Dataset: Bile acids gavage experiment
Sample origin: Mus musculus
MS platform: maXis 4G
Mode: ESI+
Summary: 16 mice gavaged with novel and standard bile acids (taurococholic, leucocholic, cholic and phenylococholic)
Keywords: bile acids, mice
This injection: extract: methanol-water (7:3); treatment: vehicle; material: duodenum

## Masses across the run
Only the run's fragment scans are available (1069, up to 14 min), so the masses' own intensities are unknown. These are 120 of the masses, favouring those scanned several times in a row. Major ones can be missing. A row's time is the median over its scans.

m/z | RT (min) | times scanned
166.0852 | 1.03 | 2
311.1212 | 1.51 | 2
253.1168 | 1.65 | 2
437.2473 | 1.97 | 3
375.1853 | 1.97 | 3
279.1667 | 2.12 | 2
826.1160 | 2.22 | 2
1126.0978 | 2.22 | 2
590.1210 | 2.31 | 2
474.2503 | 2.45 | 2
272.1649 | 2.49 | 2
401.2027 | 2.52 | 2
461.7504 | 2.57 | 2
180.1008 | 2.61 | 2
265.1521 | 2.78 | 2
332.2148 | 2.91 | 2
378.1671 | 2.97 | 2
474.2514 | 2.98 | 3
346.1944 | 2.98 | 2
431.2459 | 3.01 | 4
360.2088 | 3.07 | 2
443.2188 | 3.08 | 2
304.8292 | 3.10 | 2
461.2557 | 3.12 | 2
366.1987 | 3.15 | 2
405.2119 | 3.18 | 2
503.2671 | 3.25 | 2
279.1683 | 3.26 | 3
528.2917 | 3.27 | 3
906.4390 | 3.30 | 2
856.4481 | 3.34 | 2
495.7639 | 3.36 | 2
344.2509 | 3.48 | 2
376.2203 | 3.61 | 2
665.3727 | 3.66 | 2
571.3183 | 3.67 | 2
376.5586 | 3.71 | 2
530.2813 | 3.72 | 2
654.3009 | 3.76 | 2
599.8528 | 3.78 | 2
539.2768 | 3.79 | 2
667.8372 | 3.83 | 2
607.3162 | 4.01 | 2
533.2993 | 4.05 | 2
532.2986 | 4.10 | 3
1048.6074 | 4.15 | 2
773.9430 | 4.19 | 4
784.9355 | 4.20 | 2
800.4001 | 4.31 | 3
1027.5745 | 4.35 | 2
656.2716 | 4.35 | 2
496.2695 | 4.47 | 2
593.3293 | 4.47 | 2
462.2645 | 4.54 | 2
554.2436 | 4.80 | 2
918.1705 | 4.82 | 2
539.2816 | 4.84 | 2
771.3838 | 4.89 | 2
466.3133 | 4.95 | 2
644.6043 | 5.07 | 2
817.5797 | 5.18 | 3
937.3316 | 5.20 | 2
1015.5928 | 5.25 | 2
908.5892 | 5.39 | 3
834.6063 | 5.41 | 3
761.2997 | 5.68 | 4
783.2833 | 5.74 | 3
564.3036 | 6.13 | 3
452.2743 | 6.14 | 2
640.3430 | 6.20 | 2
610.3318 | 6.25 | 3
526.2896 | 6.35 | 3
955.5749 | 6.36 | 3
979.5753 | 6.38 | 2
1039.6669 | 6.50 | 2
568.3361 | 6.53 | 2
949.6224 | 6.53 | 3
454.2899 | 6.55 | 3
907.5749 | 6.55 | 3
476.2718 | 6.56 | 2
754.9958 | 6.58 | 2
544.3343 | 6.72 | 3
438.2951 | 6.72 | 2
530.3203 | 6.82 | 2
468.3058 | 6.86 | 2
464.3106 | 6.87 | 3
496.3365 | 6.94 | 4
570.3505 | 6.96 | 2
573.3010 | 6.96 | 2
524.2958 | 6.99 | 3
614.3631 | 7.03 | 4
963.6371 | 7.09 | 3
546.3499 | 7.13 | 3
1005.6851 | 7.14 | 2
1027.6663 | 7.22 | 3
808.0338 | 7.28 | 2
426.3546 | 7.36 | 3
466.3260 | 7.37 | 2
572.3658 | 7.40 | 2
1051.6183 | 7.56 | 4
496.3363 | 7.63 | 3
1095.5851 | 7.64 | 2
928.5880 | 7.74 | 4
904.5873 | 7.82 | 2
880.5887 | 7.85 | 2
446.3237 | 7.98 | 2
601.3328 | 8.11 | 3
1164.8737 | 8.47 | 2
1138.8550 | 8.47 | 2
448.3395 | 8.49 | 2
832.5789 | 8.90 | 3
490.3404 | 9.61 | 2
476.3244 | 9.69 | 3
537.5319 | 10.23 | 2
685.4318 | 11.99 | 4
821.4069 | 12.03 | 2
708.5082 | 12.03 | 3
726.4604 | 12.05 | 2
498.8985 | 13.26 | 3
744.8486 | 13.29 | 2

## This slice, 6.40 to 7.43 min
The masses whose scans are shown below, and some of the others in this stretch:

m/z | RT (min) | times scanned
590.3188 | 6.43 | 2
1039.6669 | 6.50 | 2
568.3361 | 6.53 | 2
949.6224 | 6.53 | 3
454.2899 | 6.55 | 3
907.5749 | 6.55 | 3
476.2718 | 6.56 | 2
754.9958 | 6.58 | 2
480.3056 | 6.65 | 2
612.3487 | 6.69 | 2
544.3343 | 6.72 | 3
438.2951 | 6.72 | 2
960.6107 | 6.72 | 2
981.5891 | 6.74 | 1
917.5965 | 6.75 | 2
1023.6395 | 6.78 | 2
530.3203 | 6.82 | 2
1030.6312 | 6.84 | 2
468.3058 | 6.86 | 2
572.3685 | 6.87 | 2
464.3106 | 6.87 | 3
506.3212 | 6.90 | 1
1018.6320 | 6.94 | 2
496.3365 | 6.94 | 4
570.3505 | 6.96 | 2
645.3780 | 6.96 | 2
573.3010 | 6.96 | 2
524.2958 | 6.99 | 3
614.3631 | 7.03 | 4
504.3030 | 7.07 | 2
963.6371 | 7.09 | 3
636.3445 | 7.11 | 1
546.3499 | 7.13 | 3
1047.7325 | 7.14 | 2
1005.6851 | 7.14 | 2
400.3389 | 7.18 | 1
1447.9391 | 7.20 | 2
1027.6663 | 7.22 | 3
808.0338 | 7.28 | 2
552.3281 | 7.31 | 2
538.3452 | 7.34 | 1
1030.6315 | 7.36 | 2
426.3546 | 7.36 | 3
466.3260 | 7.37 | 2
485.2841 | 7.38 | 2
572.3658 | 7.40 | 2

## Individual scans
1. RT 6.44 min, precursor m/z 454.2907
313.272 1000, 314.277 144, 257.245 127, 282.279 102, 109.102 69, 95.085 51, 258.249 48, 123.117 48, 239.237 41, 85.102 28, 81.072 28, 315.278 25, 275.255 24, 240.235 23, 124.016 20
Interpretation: lysophosphatidylethanolamine; LPE 16:0; C21H44NO7P; [M+H]+.
Annotated peaks:
- 313.272 = C19H37O3+
- 282.279 = C18H36NO+
- 239.237 = C16H31O+
- 123.117 = C9H15+
- 109.102 = C8H13+
- 95.085 = C7H11+

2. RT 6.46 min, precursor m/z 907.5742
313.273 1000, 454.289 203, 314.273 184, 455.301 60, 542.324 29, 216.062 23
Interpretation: Elutes with scan 1, and the two masses fit one molecule, C21H44NO7P, as [M+H]+ there and [2M+H]+ here. So this ion is probably C42H89N2O14P2+.
Annotated peaks:
- 313.273 = C19H37O3+

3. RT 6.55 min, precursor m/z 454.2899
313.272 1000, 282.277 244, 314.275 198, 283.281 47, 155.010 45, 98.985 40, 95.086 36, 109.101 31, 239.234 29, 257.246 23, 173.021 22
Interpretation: [M+H]+ of LPE 16:0, C21H44NO7P (rule-based lipid annotation). The spectrum gives chain length, not branching or attachment site.
Annotated peaks:
- 155.010 = C3H8O5P+
- 98.985 = H4O4P+

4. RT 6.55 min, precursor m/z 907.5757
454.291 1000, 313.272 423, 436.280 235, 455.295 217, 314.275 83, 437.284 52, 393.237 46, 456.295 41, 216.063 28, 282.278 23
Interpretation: Elutes with scan 1, and together they fit one molecule, C21H44NO7P, as [M+H]+ there and [2M+H]+ here. The ion is then C42H89N2O14P2+.
Annotated peaks:
- 436.280 = C21H43NO6P+
- 393.237 = C21H33N2O5+

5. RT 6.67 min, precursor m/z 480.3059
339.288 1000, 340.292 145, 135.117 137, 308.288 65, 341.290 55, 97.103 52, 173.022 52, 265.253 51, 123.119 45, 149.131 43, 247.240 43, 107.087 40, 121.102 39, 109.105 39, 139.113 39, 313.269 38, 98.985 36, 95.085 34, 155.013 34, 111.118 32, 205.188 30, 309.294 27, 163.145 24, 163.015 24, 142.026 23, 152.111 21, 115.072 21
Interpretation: Fragments are those of a lysophosphatidylethanolamine. Mass fits LPE 18:1, C23H46NO7P, as [M+H]+. Double-bond position and branching are not determined.
Annotated peaks:
- 339.288 = C21H39O3+
- 265.253 = C18H33O+
- 173.022 = C3H10O6P+
- 135.117 = C10H15+

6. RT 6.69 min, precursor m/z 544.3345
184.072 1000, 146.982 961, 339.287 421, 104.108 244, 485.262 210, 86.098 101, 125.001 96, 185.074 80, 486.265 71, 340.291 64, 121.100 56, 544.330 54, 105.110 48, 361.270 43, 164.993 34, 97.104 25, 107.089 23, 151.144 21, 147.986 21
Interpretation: Ion formula C26H52NNaO7P+; adduct and structure open. (p = 0.95). Likely class: Glycerophospholipids.
Annotated peaks:
- 485.262 = C23H43NaO7P+ (loss of C3H9N)
- 361.270 = C21H38NaO3+
- 339.287 = C19H40NaO3+
- 146.982 = C2H5NaO4P+
- 104.108 = C5H14NO+

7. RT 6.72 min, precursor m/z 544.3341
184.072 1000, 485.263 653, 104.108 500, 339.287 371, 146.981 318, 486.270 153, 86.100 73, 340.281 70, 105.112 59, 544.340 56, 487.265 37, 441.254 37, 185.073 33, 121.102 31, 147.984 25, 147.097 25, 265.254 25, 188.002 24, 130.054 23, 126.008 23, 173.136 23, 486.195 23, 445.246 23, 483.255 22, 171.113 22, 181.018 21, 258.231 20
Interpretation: Ion formula C26H52NNaO7P+; adduct and structure open. (p = 1.00). Likely class: Glycerophospholipids.
Annotated peaks:
- 544.340 = precursor
- 485.263 = C23H43NaO7P+ (loss of C3H9N)
- 340.281 = C18H39NNaO3+
- 339.287 = C19H40NaO3+
- 146.981 = C2H5NaO4P+

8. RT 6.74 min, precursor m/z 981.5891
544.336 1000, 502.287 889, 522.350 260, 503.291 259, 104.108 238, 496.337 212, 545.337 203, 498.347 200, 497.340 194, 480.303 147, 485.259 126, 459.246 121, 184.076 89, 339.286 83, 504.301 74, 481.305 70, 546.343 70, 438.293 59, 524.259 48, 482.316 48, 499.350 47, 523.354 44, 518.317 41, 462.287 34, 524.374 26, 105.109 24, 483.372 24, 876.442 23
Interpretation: A weak lead: LPE 18:1, C23H46NO7P, [2M+Na]+. This ion alone may not settle the call. (p = 0.51).
Annotated peaks:
- 544.336 = C26H52NNaO7P+
- 339.286 = C19H40NaO3+
- 184.076 = C12H10NO+
- 104.108 = C5H14NO+

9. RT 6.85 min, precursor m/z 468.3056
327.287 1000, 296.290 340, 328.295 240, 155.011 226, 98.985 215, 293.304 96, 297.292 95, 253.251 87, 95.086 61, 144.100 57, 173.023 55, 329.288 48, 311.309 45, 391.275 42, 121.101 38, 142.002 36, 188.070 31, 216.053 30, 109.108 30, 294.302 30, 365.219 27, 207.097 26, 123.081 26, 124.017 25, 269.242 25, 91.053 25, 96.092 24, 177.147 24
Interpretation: Level 3: LPE 17:0 | C22H46NO7P | [M+H]+.
Annotated peaks:
- 253.251 = C17H33O+
- 155.011 = C3H8O5P+
- 98.985 = H4O4P+
- 95.086 = C7H11+

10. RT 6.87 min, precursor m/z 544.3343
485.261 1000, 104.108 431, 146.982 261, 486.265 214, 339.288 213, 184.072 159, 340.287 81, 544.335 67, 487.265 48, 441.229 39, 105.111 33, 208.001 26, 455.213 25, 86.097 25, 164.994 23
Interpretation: Likely formula C26H52NO7P ([M+Na]+, ion C26H52NNaO7P+). (p = 0.97). Likely class: Glycerophospholipids.
Annotated peaks:
- 544.335 = precursor
- 485.261 = C23H43NaO7P+ (loss of C3H9N)
- 146.982 = C2H5NaO4P+

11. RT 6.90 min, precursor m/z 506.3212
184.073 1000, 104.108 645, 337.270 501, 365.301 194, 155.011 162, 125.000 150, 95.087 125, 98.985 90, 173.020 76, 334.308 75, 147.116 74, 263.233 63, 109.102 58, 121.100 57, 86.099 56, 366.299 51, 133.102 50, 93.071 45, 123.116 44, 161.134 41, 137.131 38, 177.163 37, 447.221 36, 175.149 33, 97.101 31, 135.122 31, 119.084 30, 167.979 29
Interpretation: Ion formula C25H49NO7P+; adduct and structure open. (p = 1.00). Likely class: Glycerophospholipids.
Annotated peaks:
- 366.299 = C22H40NO3+
- 184.073 = C5H15NO4P+
- 155.011 = C3H8O5P+
- 133.102 = C10H13+
- 125.000 = C2H6O4P+
- 123.116 = C9H15+
- 121.100 = C9H13+
- 104.108 = C5H14NO+
- 93.071 = C7H9+

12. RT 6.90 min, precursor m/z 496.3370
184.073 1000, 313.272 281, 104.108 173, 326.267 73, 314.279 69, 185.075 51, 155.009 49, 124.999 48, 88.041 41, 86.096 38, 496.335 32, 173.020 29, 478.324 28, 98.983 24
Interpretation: lysophosphatidylcholine; LPC 16:0; C24H50NO7P; [M+H]+. Branching and the place of the chain on the backbone are not determined.
Annotated peaks:
- 496.335 = precursor
- 326.267 = C19H36NO3+
- 184.073 = C5H15NO4P+
- 155.009 = C3H8O5P+
- 124.999 = C2H6O4P+

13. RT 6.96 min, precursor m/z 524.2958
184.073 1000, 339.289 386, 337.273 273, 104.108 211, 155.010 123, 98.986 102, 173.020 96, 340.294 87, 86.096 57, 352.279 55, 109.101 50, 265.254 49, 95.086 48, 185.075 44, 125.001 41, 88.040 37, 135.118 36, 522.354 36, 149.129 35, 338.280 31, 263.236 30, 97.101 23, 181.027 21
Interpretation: [M+H]+ of LPS 18:1, C24H46NO9P. (p = 0.95).
Annotated peaks:
- 339.289 = C21H39O3+
- 337.273 = C21H37O3+
- 265.254 = C18H33O+
- 184.073 = C5H15NO4P+
- 173.020 = C3H10O6P+
- 155.010 = C3H8O5P+
- 109.101 = C8H13+
- 95.086 = C7H11+
- 86.096 = C5H12N+

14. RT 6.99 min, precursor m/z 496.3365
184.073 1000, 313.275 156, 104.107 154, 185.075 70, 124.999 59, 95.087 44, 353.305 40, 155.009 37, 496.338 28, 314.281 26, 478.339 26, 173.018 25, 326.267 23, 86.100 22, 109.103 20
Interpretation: lysophosphatidylcholine; LPC 16:0; C24H50NO7P; [M+H]+.
Annotated peaks:
- 496.338 = precursor
- 353.305 = C22H41O3+
- 313.275 = C19H37O3+
- 184.073 = C5H15NO4P+
- 104.107 = C5H14NO+

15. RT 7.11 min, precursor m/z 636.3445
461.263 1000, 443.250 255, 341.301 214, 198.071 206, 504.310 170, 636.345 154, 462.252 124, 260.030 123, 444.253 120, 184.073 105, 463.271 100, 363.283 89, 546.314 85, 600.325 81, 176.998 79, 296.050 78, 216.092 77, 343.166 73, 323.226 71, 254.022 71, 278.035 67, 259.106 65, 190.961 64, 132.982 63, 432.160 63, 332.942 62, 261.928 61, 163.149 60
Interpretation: Best ion formula, uncertain: C28H56NNaO11P+. (p = 0.86).
Annotated peaks:
- 636.345 = precursor
- 546.314 = C25H50NNaO8P+ (loss of C3H6O3)
- 504.310 = C25H47NO7P+
- 463.271 = C26H39O7+
- 461.263 = C21H43NaO7P+
- 432.160 = C13H32NNaO11P+
- 260.030 = C7H12NNaO6P+
- 259.106 = C10H21NaO4P+
- 163.149 = C12H19+

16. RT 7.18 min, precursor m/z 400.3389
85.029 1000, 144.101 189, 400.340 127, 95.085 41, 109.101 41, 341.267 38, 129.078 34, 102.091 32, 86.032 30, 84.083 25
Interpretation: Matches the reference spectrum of CAR 16:0: C23H45NO4, ion [M+H]+. Branching and the place of the chain on the backbone are not determined. Belongs to acylcarnitine.
Annotated peaks:
- 400.340 = precursor
- 341.267 = C20H37O4+ (loss of C3H9N)
- 144.101 = C7H14NO2+
- 95.085 = C7H11+
- 85.029 = C4H5O2+

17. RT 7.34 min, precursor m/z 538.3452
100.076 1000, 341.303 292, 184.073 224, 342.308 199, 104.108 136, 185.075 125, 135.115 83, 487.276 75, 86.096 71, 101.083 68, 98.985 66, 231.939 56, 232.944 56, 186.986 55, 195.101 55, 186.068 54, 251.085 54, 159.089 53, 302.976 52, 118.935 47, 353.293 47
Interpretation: Best ion formula, uncertain: C26H53NO8P+. (p = 0.89). Likely class: Glycerophospholipids.
Annotated peaks:
- 195.101 = C11H15O3+
- 184.073 = C5H15NO4P+
- 104.108 = C5H14NO+
- 100.076 = C5H10NO+
- 98.985 = H4O4P+
- 86.096 = C5H12N+

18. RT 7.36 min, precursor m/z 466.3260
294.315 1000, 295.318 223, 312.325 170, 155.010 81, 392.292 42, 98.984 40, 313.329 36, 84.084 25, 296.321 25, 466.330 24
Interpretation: Ion formula C23H49NO6P+; adduct and structure open. (p = 1.00). Likely class: Glycerophospholipids.
Annotated peaks:
- 466.330 = precursor
- 392.292 = C20H43NO4P+ (loss of C3H6O2)
- 312.325 = C20H42NO+
- 294.315 = C20H40N+
- 155.010 = C3H8O5P+

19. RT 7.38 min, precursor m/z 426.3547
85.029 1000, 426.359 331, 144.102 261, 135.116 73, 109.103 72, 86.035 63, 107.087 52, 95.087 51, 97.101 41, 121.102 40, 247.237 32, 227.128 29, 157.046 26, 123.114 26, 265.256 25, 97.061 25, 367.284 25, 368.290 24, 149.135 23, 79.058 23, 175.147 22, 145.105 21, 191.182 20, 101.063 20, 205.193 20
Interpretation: [M+H]+ of CAR 18:1, C25H47NO4 (rule-based lipid annotation). Double-bond position and branching are not determined.
Annotated peaks:
- 426.359 = precursor
- 144.102 = C7H14NO2+
- 135.116 = C10H15+
- 97.101 = C7H13+

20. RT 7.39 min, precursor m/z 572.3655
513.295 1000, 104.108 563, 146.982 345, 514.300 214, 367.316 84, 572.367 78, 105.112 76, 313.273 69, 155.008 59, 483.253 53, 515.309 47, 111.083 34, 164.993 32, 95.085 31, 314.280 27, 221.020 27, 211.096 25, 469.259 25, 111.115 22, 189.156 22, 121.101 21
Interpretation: Likely formula C28H56NO7P ([M+Na]+, ion C28H56NNaO7P+). (p = 0.96). Likely class: Glycerophospholipids.
Annotated peaks:
- 572.367 = precursor
- 515.309 = C25H49NaO7P+ (loss of C3H7N)
- 513.295 = C25H47NaO7P+ (loss of C3H9N)
- 313.273 = C19H37O3+
- 146.982 = C2H5NaO4P+

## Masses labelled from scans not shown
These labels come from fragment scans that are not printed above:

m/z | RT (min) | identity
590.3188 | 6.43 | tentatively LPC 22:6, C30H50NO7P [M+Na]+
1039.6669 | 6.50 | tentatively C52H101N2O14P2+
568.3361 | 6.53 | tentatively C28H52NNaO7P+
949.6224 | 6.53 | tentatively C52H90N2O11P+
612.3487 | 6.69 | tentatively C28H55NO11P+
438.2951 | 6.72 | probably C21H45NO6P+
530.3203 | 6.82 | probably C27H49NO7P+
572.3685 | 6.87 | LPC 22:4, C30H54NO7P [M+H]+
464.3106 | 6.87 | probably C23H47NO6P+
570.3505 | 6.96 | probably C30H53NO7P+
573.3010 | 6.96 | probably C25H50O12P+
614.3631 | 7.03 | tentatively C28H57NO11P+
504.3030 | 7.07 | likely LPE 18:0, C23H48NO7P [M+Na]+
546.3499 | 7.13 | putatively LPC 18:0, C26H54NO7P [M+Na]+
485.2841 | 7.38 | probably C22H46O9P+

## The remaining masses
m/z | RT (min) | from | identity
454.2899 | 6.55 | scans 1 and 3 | LPE 16:0, C21H44NO7P [M+H]+
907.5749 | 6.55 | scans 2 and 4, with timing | probably [2M+H]+ of the molecule that gives 454.2899 (LPE 16:0)
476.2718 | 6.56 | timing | probably [M+Na]+ of the molecule that gives 454.2899 (LPE 16:0)
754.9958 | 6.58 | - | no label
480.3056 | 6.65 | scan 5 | LPE 18:1, C23H46NO7P [M+H]+
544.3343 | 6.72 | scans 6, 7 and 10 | probably C26H52NO7P [M+Na]+
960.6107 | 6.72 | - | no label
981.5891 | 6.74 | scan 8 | tentatively LPE 18:1, C23H46NO7P [2M+Na]+
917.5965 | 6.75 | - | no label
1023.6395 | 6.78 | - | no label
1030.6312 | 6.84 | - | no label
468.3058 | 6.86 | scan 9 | LPE 17:0, C22H46NO7P [M+H]+
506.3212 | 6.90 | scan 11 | C25H49NO7P+
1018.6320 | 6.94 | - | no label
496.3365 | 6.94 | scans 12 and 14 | LPC 16:0, C24H50NO7P [M+H]+
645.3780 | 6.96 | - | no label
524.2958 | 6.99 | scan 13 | LPS 18:1, C24H46NO9P [M+H]+
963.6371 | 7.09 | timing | probably [2M+H]+ of the molecule that gives 504.3030 (likely LPE 18:0)
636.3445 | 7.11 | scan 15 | tentatively C28H56NNaO11P+
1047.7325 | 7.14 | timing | probably [2M+H]+ of the molecule that gives 546.3499 (putatively LPC 18:0)
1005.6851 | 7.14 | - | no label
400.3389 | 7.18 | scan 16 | putatively CAR 16:0, C23H45NO4 [M+H]+
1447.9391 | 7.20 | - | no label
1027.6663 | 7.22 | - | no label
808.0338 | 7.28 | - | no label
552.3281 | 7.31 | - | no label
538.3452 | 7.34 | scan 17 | tentatively C26H53NO8P+
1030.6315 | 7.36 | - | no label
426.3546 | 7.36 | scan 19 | CAR 18:1, C25H47NO4 [M+H]+
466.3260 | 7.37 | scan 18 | C23H49NO6P+
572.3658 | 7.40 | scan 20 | probably C28H56NO7P [M+Na]+

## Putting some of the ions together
- At 6.55 min, 3 masses probably come from one molecule, LPE 16:0 (C21H44NO7P): 454.2899 [M+H]+, 476.2718 [M+Na]+ and 907.5749 [2M+H]+.
- At 7.07 min, 2 masses probably come from one molecule, likely LPE 18:0 (C23H48NO7P): 504.3030 [M+Na]+ and 963.6371 [2M+H]+.
- At 7.13 min, 2 masses probably come from one molecule, putatively LPC 18:0 (C26H54NO7P): 546.3499 [M+Na]+ and 1047.7325 [2M+H]+.